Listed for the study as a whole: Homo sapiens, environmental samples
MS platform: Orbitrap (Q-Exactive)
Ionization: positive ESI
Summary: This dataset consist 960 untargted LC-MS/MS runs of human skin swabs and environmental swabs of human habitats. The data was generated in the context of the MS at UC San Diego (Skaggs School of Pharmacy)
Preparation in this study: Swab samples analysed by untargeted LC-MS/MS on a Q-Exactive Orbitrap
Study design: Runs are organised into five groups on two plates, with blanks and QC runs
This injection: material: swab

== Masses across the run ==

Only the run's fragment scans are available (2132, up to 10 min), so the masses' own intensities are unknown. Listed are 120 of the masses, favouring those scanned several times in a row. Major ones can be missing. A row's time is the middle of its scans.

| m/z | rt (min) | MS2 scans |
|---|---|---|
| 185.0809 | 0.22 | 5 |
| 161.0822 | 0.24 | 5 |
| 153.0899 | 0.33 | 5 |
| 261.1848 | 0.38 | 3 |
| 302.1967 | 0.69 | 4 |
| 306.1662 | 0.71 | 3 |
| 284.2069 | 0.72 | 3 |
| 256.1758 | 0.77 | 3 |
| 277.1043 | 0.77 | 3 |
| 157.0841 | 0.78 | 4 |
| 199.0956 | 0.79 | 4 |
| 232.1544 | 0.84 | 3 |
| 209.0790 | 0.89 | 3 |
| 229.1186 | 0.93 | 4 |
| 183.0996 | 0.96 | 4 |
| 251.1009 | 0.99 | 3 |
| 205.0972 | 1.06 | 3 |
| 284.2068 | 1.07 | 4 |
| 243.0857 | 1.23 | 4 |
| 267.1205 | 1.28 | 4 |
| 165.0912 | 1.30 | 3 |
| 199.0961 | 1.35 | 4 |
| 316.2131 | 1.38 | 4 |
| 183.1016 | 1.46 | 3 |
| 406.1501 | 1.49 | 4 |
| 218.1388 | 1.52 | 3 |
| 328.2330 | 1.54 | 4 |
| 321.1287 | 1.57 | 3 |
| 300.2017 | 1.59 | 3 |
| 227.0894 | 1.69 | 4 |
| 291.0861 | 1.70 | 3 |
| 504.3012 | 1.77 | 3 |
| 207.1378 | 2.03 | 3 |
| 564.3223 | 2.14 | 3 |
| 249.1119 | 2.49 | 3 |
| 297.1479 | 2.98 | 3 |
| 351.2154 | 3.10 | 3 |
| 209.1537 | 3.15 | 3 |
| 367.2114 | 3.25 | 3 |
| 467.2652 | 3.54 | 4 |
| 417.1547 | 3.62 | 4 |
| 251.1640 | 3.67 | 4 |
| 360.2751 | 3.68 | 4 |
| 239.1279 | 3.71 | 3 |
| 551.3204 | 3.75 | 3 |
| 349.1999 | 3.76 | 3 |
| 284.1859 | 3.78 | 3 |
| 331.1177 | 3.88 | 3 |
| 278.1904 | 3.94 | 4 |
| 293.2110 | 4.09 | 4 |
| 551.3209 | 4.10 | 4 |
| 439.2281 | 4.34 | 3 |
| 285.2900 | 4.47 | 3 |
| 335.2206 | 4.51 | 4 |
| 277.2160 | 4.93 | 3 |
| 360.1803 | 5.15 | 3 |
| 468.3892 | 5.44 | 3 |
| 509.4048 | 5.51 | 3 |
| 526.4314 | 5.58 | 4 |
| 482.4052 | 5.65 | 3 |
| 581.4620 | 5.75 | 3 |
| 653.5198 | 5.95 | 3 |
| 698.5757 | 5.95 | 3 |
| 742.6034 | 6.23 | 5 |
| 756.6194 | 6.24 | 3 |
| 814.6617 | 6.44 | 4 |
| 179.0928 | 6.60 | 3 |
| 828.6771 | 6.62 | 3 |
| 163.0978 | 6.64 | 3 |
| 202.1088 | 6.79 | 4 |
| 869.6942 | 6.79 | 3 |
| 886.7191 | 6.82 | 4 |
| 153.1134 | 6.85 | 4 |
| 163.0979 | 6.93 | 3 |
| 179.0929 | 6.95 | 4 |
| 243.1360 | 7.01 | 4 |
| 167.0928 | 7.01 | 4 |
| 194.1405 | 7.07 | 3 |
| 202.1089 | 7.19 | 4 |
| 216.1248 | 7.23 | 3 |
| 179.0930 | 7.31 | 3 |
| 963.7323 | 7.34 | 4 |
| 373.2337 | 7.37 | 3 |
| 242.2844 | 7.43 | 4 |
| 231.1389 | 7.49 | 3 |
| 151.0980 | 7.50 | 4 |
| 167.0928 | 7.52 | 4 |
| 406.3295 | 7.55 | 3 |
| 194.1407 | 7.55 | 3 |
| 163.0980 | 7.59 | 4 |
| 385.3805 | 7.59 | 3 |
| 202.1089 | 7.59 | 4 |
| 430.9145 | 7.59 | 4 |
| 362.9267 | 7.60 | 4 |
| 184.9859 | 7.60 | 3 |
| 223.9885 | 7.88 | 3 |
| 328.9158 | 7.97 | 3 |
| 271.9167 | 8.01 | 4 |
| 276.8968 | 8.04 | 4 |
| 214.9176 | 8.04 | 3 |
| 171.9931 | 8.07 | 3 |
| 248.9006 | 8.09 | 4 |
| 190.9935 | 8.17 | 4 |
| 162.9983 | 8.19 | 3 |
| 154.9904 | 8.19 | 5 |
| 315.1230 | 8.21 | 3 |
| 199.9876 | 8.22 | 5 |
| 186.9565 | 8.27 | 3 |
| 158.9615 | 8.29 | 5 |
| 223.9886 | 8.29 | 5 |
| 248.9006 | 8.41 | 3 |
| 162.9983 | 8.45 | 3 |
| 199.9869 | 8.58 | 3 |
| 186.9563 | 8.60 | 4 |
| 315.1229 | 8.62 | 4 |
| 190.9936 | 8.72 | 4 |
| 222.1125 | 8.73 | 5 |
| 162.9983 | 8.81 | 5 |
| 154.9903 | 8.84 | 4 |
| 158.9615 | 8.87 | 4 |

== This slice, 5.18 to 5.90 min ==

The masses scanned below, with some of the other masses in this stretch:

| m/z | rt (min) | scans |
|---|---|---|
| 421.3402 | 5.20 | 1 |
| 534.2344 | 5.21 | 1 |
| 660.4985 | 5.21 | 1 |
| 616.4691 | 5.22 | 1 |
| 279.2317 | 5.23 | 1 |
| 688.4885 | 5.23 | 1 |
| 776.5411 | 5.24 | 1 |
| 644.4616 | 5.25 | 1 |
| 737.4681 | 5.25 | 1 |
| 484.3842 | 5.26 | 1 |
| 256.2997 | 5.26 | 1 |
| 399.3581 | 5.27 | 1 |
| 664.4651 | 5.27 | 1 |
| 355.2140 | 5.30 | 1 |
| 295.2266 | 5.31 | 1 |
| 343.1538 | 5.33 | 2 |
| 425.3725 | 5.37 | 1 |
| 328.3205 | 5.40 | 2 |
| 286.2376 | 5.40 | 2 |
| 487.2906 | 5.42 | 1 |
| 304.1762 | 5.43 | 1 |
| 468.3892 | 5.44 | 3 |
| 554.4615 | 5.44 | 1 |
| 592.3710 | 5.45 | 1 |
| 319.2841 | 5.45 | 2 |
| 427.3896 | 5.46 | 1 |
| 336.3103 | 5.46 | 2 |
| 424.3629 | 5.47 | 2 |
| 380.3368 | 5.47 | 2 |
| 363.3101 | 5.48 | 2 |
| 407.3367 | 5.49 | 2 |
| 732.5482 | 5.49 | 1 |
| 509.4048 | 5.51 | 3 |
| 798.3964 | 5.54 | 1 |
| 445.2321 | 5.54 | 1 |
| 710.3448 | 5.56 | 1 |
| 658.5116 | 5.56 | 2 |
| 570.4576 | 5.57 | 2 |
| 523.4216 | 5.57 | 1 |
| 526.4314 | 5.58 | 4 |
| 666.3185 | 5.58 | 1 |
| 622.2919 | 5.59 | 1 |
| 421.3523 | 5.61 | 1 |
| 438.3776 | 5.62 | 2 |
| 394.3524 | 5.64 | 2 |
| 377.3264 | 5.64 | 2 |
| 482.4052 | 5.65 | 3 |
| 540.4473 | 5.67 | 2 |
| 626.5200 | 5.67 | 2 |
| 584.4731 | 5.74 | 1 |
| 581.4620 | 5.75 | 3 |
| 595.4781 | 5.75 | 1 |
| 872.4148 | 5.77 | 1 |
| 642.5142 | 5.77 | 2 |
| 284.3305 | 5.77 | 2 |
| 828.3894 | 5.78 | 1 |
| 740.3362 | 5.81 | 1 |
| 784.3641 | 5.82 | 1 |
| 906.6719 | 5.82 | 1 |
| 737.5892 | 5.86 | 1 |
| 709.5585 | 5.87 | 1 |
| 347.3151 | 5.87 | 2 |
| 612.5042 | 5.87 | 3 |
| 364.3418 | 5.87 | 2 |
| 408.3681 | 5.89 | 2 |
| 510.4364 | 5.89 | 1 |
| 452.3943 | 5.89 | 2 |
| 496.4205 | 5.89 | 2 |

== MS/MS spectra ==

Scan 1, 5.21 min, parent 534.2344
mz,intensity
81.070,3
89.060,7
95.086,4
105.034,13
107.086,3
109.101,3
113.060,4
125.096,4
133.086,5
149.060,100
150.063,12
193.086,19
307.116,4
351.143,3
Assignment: Best ion formula, uncertain: C27H36NO10+.
Ranked candidates for C27H32O10 [M+NH4]+: O=C(CCCC(=O)OCCOCCOC(=O)c1ccccc1)OCCOCCOC(=O)c1ccccc1 (in silico) (0.14); none of these (0.86)
Assigned peaks: 89.060 = C4H9O2+; 105.034 = C7H5O+; 125.096 = C8H13O+; 133.086 = C6H13O3+; 149.060 = C9H9O2+; 193.086 = C11H13O3+

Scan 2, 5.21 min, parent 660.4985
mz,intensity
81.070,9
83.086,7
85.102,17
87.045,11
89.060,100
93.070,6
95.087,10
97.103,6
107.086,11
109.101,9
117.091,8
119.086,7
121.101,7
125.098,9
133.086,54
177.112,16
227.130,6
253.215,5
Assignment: Fragments with one fitting formula: 133.086 C6H13O3+, 121.101 C9H13+, 119.086 C9H11+, 117.091 C6H13O2+, 109.101 C8H13+, 107.086 C8H11+, 93.070 C7H9+, 89.060 C4H9O2+, 87.045 C4H7O2+, 85.102 C6H13+, 83.086 C6H11+, 81.070 C6H9+. Often a marker: 133.086 (polyethylene glycol unit), 89.060 (polyethylene glycol unit); isomers are possible. No confident formula. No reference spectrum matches.

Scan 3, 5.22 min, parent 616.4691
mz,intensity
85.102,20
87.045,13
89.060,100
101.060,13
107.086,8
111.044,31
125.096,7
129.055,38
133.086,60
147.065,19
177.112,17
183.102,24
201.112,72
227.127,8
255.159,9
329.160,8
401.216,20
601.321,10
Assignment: Fragments with one fitting formula: 133.086 C6H13O3+, 129.055 C6H9O3+, 125.096 C8H13O+, 111.044 C6H7O2+, 107.086 C8H11+, 101.060 C5H9O2+, 89.060 C4H9O2+, 87.045 C4H7O2+, 85.102 C6H13+. Often a marker: 133.086 (polyethylene glycol unit), 89.060 (polyethylene glycol unit); isomers are possible. No confident formula. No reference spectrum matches.

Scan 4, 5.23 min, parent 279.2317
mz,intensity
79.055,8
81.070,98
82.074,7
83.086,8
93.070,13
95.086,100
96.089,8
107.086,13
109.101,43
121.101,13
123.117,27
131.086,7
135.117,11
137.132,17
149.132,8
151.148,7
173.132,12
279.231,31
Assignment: Likely the lipid FA 18:3 (C18H30O2, [M+H]+).
Assigned peaks: 79.055 = C6H7+; 81.070 = C6H9+; 83.086 = C6H11+; 93.070 = C7H9+; 95.086 = C7H11+; 107.086 = C8H11+; 109.101 = C8H13+; 121.101 = C9H13+; 123.117 = C9H15+; 131.086 = C10H11+; 135.117 = C10H15+; 137.132 = C10H17+; 149.132 = C11H17+; 151.148 = C11H19+; 279.231 = C18H31O2+ (precursor)

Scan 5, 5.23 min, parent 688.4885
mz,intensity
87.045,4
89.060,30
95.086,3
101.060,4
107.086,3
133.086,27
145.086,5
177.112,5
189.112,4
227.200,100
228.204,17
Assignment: Fragments with one fitting formula: 145.086 C7H13O3+, 133.086 C6H13O3+, 89.060 C4H9O2+. Often a marker: 133.086 (polyethylene glycol unit), 89.060 (polyethylene glycol unit); isomers are possible. Formula candidates: C37H71NO8P+ 0.15. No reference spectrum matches.

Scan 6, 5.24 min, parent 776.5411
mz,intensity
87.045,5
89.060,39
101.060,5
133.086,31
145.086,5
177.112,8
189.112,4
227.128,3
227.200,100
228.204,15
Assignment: Fragments with one fitting formula: 133.086 C6H13O3+, 89.060 C4H9O2+. Often a marker: 133.086 (polyethylene glycol unit), 89.060 (polyethylene glycol unit); isomers are possible. No confident formula. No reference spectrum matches.

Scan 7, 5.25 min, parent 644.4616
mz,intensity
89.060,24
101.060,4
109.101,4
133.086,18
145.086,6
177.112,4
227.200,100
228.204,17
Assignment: Fragments with one fitting formula: 145.086 C7H13O3+, 133.086 C6H13O3+, 89.060 C4H9O2+. Often a marker: 133.086 (polyethylene glycol unit), 89.060 (polyethylene glycol unit); isomers are possible. No confident formula. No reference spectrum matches.

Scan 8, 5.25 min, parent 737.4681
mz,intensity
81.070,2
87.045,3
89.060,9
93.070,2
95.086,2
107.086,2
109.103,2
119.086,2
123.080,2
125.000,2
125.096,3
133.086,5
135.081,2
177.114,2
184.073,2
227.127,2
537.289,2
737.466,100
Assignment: Likely formula C35H70O14 ([M+Na]+, ion C35H70NaO14+). Another ion of the same compound would help confirm this.
Assigned peaks: 81.070 = C6H9+; 87.045 = C4H7O2+; 89.060 = C4H9O2+; 93.070 = C7H9+; 95.086 = C7H11+; 107.086 = C8H11+; 119.086 = C9H11+; 123.080 = C8H11O+; 125.096 = C8H13O+; 133.086 = C6H13O3+; 135.081 = C9H11O+; 227.127 = C12H19O4+; 537.289 = C23H46NaO12+; 737.466 = C35H70NaO14+ (precursor)

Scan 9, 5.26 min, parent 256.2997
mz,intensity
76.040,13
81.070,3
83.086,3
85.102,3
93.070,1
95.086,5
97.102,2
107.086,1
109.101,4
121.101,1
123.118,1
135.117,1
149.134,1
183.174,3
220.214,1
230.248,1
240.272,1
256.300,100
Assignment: Composition C17H38N+; not identified further.

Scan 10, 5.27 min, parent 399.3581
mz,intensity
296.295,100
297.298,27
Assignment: [M+H]+ of C23H46N2O3; probably pendecamaine, CCCCCCCCCCCCCCCC(=O)NCCC[N+](C)(C)CC(=O)[O-] or a near isomer. Class: Carboxylic acids and derivatives.
Assigned peaks: 296.295 = C19H38NO+

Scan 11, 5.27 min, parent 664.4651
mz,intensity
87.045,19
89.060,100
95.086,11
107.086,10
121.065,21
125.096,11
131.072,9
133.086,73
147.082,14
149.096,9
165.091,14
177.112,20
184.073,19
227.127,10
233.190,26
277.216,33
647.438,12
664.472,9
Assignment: Likely formula C34H62O11 ([M+NH4]+, ion C34H66NO11+).
Ranked candidates for C34H62O11 [M+NH4]+: Oxtoxynol-10, CC(C)(C)CC(C)(C)c1ccc(OCCOCCOCCOCCOCCOCCOCCOCCOCCOCCO)cc1 (0.28); CCCCCCCCc1ccc(OCCOCCOCCOCCOCCOCCOCCOCCOCCOCCO)cc1 (0.10); none of these (0.62)
Assigned peaks: 87.045 = C4H7O2+; 89.060 = C4H9O2+; 95.086 = C7H11+; 107.086 = C8H11+; 121.065 = C8H9O+; 125.096 = C8H13O+; 133.086 = C6H13O3+; 149.096 = C10H13O+; 165.091 = C10H13O2+; 177.112 = C8H17O4+; 227.127 = C12H19O4+; 233.190 = C16H25O+; 277.216 = C18H29O2+; 647.438 = C34H63O11+ (loss of NH3); 664.472 = C34H66NO11+ (precursor)

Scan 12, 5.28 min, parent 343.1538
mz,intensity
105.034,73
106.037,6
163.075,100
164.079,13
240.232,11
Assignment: [M+H]+ of C20H22O5; best candidate, uncertain: Di(propylene glycol) dibenzoate, CC(COCC(C)OC(=O)c1ccccc1)OC(=O)c1ccccc1. Class: Benzene and substituted derivatives.
Ranked candidates for C20H22O5 [M+H]+: Di(propylene glycol) dibenzoate, CC(COCC(C)OC(=O)c1ccccc1)OC(=O)c1ccccc1 (0.61); 2-(2-benzoyloxypropoxy)propyl benzoate, CC(COC(=O)c1ccccc1)OCC(C)OC(=O)c1ccccc1 (0.11); 3-(3-benzoyloxypropoxy)propyl benzoate, O=C(OCCCOCCCOC(=O)c1ccccc1)c1ccccc1 (0.10); 2-(1-benzoyloxypropan-2-yloxy)propyl benzoate, CC(COC(=O)c1ccccc1)OC(C)COC(=O)c1ccccc1 (0.09); none of these (0.09)
Assigned peaks: 105.034 = C7H5O+; 163.075 = C10H11O2+

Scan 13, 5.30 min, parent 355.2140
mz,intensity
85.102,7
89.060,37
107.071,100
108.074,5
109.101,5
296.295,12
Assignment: [M+H]+ of C16H34O6S; a weak lead is 2-(2-dodecoxyethoxy)ethyl hydrogen sulfate, CCCCCCCCCCCCOCCOCCOS(=O)(=O)O or something close to it.
Assigned peaks: 85.102 = C6H13+; 89.060 = C4H9O2+; 107.071 = C4H11O3+; 109.101 = C8H13+

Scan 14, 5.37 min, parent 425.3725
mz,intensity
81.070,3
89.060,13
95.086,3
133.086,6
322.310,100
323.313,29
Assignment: [M+H]+ of C25H48N2O3; a weak lead is CCCCCCCCC=CCCCCCCCC(=O)NCCC[N+](C)(C)CC(=O)[O-] or something close to it. Class: Carboxylic acids and derivatives.
Assigned peaks: 322.310 = C21H40NO+

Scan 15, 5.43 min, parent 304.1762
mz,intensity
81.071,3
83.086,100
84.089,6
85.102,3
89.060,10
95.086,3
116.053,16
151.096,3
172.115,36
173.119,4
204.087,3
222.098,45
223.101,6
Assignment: Fragments with one fitting formula: 89.060 C4H9O2+, 83.086 C6H11+. No confident formula. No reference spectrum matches.

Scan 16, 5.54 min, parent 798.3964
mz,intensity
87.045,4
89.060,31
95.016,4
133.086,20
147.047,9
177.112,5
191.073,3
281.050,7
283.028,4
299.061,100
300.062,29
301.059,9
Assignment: Likely siloxane background ion.

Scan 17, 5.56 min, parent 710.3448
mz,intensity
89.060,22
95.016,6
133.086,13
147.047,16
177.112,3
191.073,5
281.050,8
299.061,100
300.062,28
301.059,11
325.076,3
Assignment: Likely siloxane background ion.

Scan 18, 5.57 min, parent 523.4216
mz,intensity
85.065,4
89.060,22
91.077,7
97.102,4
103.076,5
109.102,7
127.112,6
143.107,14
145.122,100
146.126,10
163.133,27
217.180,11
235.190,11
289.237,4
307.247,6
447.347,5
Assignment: Fragments with one fitting formula: 163.133 C8H19O3+, 145.122 C8H17O2+, 143.107 C8H15O2+, 127.112 C8H15O+, 109.102 C8H13+, 103.076 C5H11O2+, 89.060 C4H9O2+. Often a marker: 89.060 (polyethylene glycol unit); isomers are possible. Formula candidates: C28H59O8+ 0.18; C29H55N4O4+ 0.12. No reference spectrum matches.

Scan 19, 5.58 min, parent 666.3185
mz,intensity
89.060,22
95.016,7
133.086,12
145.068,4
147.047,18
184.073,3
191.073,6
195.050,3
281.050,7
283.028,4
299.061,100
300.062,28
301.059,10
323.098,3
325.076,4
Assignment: Likely siloxane background ion.

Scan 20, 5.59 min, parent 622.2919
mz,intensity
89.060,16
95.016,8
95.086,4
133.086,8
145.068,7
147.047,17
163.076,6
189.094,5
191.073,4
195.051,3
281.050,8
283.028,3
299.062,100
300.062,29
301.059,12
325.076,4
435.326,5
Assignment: Likely siloxane background ion.

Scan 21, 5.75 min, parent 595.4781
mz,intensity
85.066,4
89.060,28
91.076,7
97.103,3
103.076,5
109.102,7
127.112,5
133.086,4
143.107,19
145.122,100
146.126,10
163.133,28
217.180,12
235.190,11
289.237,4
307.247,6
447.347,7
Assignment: Likely formula C32H66O9 ([M+H]+, ion C32H67O9+). Class: Organooxygen compounds.
Assigned peaks: 91.076 = C4H11O2+; 103.076 = C5H11O2+; 109.102 = C8H13+; 127.112 = C8H15O+; 143.107 = C8H15O2+; 145.122 = C8H17O2+; 163.133 = C8H19O3+; 217.180 = C12H25O3+; 235.190 = C12H27O4+; 289.237 = C16H33O4+; 307.247 = C16H35O5+

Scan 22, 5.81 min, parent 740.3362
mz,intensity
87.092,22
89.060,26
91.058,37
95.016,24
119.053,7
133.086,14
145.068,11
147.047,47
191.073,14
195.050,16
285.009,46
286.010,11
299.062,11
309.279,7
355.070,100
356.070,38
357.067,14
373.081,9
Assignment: Fragments with one fitting formula: 133.086 C6H13O3+, 89.060 C4H9O2+, 87.092 C4H11N2+. Often a marker: 89.060 (polyethylene glycol unit); isomers are possible. No confident formula. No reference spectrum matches.

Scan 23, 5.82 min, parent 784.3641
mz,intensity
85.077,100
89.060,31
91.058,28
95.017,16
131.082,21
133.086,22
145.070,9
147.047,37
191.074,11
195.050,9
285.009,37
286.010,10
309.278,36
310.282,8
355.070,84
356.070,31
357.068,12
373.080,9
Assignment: Fragments with one fitting formula: 133.086 C6H13O3+, 131.082 C5H11N2O2+, 89.060 C4H9O2+, 85.077 C4H9N2+. Often a marker: 133.086 (polyethylene glycol unit), 89.060 (polyethylene glycol unit); isomers are possible. No confident formula. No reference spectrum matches.

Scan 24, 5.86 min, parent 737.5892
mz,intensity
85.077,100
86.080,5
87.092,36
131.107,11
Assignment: Fragments with one fitting formula: 131.107 C7H15O2+, 87.092 C4H11N2+, 85.077 C4H9N2+. Formula candidates: C39H81N2O10+ 0.16. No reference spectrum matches.

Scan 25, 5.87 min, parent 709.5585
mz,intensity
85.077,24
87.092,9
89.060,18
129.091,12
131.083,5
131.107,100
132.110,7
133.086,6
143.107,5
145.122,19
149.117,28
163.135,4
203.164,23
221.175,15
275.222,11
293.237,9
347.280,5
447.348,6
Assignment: Fragments with one fitting formula: 149.117 C7H17O3+, 145.122 C8H17O2+, 143.107 C8H15O2+, 133.086 C6H13O3+, 131.107 C7H15O2+, 129.091 C7H13O2+, 89.060 C4H9O2+, 87.092 C4H11N2+, 85.077 C4H9N2+. Often a marker: 89.060 (polyethylene glycol unit); isomers are possible. No confident formula. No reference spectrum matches.

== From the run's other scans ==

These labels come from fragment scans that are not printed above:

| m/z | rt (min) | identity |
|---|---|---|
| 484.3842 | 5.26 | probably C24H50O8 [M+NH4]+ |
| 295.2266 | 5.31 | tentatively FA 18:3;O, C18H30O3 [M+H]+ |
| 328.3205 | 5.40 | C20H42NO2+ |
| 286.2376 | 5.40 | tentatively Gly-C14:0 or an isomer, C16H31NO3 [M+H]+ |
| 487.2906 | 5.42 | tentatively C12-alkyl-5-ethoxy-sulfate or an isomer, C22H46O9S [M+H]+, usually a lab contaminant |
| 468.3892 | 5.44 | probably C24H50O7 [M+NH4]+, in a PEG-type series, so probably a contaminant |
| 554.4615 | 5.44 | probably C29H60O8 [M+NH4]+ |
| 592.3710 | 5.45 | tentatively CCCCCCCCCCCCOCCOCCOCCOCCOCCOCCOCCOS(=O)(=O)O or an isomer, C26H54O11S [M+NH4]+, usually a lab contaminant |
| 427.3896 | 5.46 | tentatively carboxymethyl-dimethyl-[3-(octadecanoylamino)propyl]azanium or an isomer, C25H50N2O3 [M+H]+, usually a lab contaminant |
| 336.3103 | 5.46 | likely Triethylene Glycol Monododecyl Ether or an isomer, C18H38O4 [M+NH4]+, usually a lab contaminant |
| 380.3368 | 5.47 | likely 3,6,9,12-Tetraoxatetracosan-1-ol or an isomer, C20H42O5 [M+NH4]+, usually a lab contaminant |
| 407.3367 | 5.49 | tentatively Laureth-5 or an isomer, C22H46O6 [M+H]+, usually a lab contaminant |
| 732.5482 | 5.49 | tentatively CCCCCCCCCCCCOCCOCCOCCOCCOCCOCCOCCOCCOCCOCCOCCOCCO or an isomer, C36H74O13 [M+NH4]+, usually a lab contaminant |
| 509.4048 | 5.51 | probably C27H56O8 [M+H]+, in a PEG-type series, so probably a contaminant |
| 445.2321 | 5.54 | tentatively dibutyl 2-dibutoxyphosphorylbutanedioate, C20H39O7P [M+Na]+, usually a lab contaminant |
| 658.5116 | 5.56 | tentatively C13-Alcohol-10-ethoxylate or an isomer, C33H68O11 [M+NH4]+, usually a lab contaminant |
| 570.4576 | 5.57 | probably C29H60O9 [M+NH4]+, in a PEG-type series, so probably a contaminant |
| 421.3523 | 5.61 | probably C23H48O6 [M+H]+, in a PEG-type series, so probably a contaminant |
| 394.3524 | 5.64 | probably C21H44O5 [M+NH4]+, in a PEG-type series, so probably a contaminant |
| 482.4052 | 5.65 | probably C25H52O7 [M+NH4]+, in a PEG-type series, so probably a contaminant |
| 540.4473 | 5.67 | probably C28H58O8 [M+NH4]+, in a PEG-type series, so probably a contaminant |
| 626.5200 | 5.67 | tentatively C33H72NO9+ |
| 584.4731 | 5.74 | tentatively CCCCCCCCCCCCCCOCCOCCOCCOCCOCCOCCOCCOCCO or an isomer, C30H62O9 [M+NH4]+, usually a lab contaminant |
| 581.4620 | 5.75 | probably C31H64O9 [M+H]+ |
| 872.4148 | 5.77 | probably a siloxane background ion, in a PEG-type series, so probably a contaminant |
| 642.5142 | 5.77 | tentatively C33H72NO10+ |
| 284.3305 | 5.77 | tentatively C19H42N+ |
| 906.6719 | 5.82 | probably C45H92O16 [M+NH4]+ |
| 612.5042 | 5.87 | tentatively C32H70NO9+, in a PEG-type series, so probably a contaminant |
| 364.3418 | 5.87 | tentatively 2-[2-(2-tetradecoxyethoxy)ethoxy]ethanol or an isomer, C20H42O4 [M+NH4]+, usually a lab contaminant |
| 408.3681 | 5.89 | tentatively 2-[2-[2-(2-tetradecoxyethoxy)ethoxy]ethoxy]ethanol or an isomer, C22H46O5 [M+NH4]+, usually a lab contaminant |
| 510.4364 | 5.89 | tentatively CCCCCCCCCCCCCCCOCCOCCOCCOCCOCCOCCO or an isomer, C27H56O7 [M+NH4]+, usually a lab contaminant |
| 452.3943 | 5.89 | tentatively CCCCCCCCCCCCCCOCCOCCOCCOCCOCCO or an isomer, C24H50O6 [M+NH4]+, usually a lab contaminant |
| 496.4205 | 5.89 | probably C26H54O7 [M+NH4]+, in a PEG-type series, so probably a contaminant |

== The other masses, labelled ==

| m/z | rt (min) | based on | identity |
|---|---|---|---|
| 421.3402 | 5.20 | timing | probably [M+Na]+ of the molecule that gives 399.3581 (likely pendecamaine or an isomer), usually a lab contaminant |
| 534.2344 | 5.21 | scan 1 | tentatively C27H36NO10+ |
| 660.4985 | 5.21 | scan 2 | no label |
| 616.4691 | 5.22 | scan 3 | no label |
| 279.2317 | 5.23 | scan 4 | likely FA 18:3, C18H30O2 [M+H]+ |
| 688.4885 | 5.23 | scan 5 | no label |
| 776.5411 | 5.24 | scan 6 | no label |
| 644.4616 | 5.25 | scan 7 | no label |
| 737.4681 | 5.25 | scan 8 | probably C35H70O14 [M+Na]+ |
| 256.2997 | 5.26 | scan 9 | probably C17H38N+ |
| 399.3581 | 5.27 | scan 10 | likely pendecamaine or an isomer, C23H46N2O3 [M+H]+, usually a lab contaminant |
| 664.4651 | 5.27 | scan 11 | probably C34H62O11 [M+NH4]+ |
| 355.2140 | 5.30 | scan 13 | tentatively 2-(2-dodecoxyethoxy)ethyl hydrogen sulfate or an isomer, C16H34O6S [M+H]+, usually a lab contaminant |
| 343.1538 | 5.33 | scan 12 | tentatively Di(propylene glycol) dibenzoate, C20H22O5 [M+H]+, usually a lab contaminant |
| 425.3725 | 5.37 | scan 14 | tentatively CCCCCCCCC=CCCCCCCCC(=O)NCCC[N+](C)(C)CC(=O)[O-] or an isomer, C25H48N2O3 [M+H]+, usually a lab contaminant |
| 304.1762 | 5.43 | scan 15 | no label |
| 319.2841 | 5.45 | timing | probably [M+H]+ of the molecule that gives 336.3103 (likely Triethylene Glycol Monododecyl Ether or an isomer), usually a lab contaminant |
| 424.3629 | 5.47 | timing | probably [M+NH4]+ of the molecule that gives 407.3367 (tentatively Laureth-5 or an isomer), usually a lab contaminant |
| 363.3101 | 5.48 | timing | probably [M+H]+ of the molecule that gives 380.3368 (likely 3,6,9,12-Tetraoxatetracosan-1-ol or an isomer), usually a lab contaminant |
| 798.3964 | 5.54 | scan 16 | probably a siloxane background ion |
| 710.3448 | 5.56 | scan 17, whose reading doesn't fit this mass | no label |
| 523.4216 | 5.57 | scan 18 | no label |
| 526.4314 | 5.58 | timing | probably [M+NH4]+ of the molecule that gives 509.4048 (C27H56O8), in a PEG-type series, so probably a contaminant |
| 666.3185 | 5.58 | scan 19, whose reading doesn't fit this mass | no label |
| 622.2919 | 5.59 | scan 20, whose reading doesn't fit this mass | no label |
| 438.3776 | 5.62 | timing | probably [M+NH4]+ of the molecule that gives 421.3523 (C23H48O6), in a PEG-type series, so probably a contaminant |
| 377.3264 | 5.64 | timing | probably [M+H]+ of the molecule that gives 394.3524 (C21H44O5), in a PEG-type series, so probably a contaminant |
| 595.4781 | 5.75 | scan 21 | probably C32H66O9 [M+H]+ |
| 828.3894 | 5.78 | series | probably a PEG-type polymer or detergent, in a series 44.026 Da apart in neutral mass |
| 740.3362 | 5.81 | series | probably a PEG-type polymer or detergent, in a series 44.026 Da apart in neutral mass |
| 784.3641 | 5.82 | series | probably a PEG-type polymer or detergent, in a series 44.026 Da apart in neutral mass |
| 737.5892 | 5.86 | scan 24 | no label |
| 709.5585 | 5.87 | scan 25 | no label |
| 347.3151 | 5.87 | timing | probably [M+H]+ of the molecule that gives 364.3418 (tentatively 2-[2-(2-tetradecoxyethoxy)ethoxy]ethanol or an isomer), usually a lab contaminant |

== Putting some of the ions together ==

- At 5.27 min, 2 masses probably come from one molecule, likely pendecamaine or an isomer (C23H46N2O3), usually a lab contaminant: 399.3581 [M+H]+ and 421.3402 [M+Na]+.
- At 5.46 min, 2 masses probably come from one molecule, likely Triethylene Glycol Monododecyl Ether or an isomer (C18H38O4), usually a lab contaminant: 336.3103 [M+NH4]+ and 319.2841 [M+H]+.
- At 5.47 min, 2 masses probably come from one molecule, likely 3,6,9,12-Tetraoxatetracosan-1-ol or an isomer (C20H42O5), usually a lab contaminant: 380.3368 [M+NH4]+ and 363.3101 [M+H]+.
- At 5.49 min, 2 masses probably come from one molecule, tentatively Laureth-5 or an isomer (C22H46O6), usually a lab contaminant: 407.3367 [M+H]+ and 424.3629 [M+NH4]+.
- At 5.51 min, 2 masses probably come from one molecule, C27H56O8, in a PEG-type series, so probably a contaminant: 509.4048 [M+H]+ and 526.4314 [M+NH4]+.
- At 5.61 min, 2 masses probably come from one molecule, C23H48O6, in a PEG-type series, so probably a contaminant: 421.3523 [M+H]+ and 438.3776 [M+NH4]+.
- At 5.64 min, 2 masses probably come from one molecule, C21H44O5, in a PEG-type series, so probably a contaminant: 394.3524 [M+NH4]+ and 377.3264 [M+H]+.
- At 5.87 min, 2 masses probably come from one molecule, tentatively 2-[2-(2-tetradecoxyethoxy)ethoxy]ethanol or an isomer (C20H42O4), usually a lab contaminant: 364.3418 [M+NH4]+ and 347.3151 [M+H]+.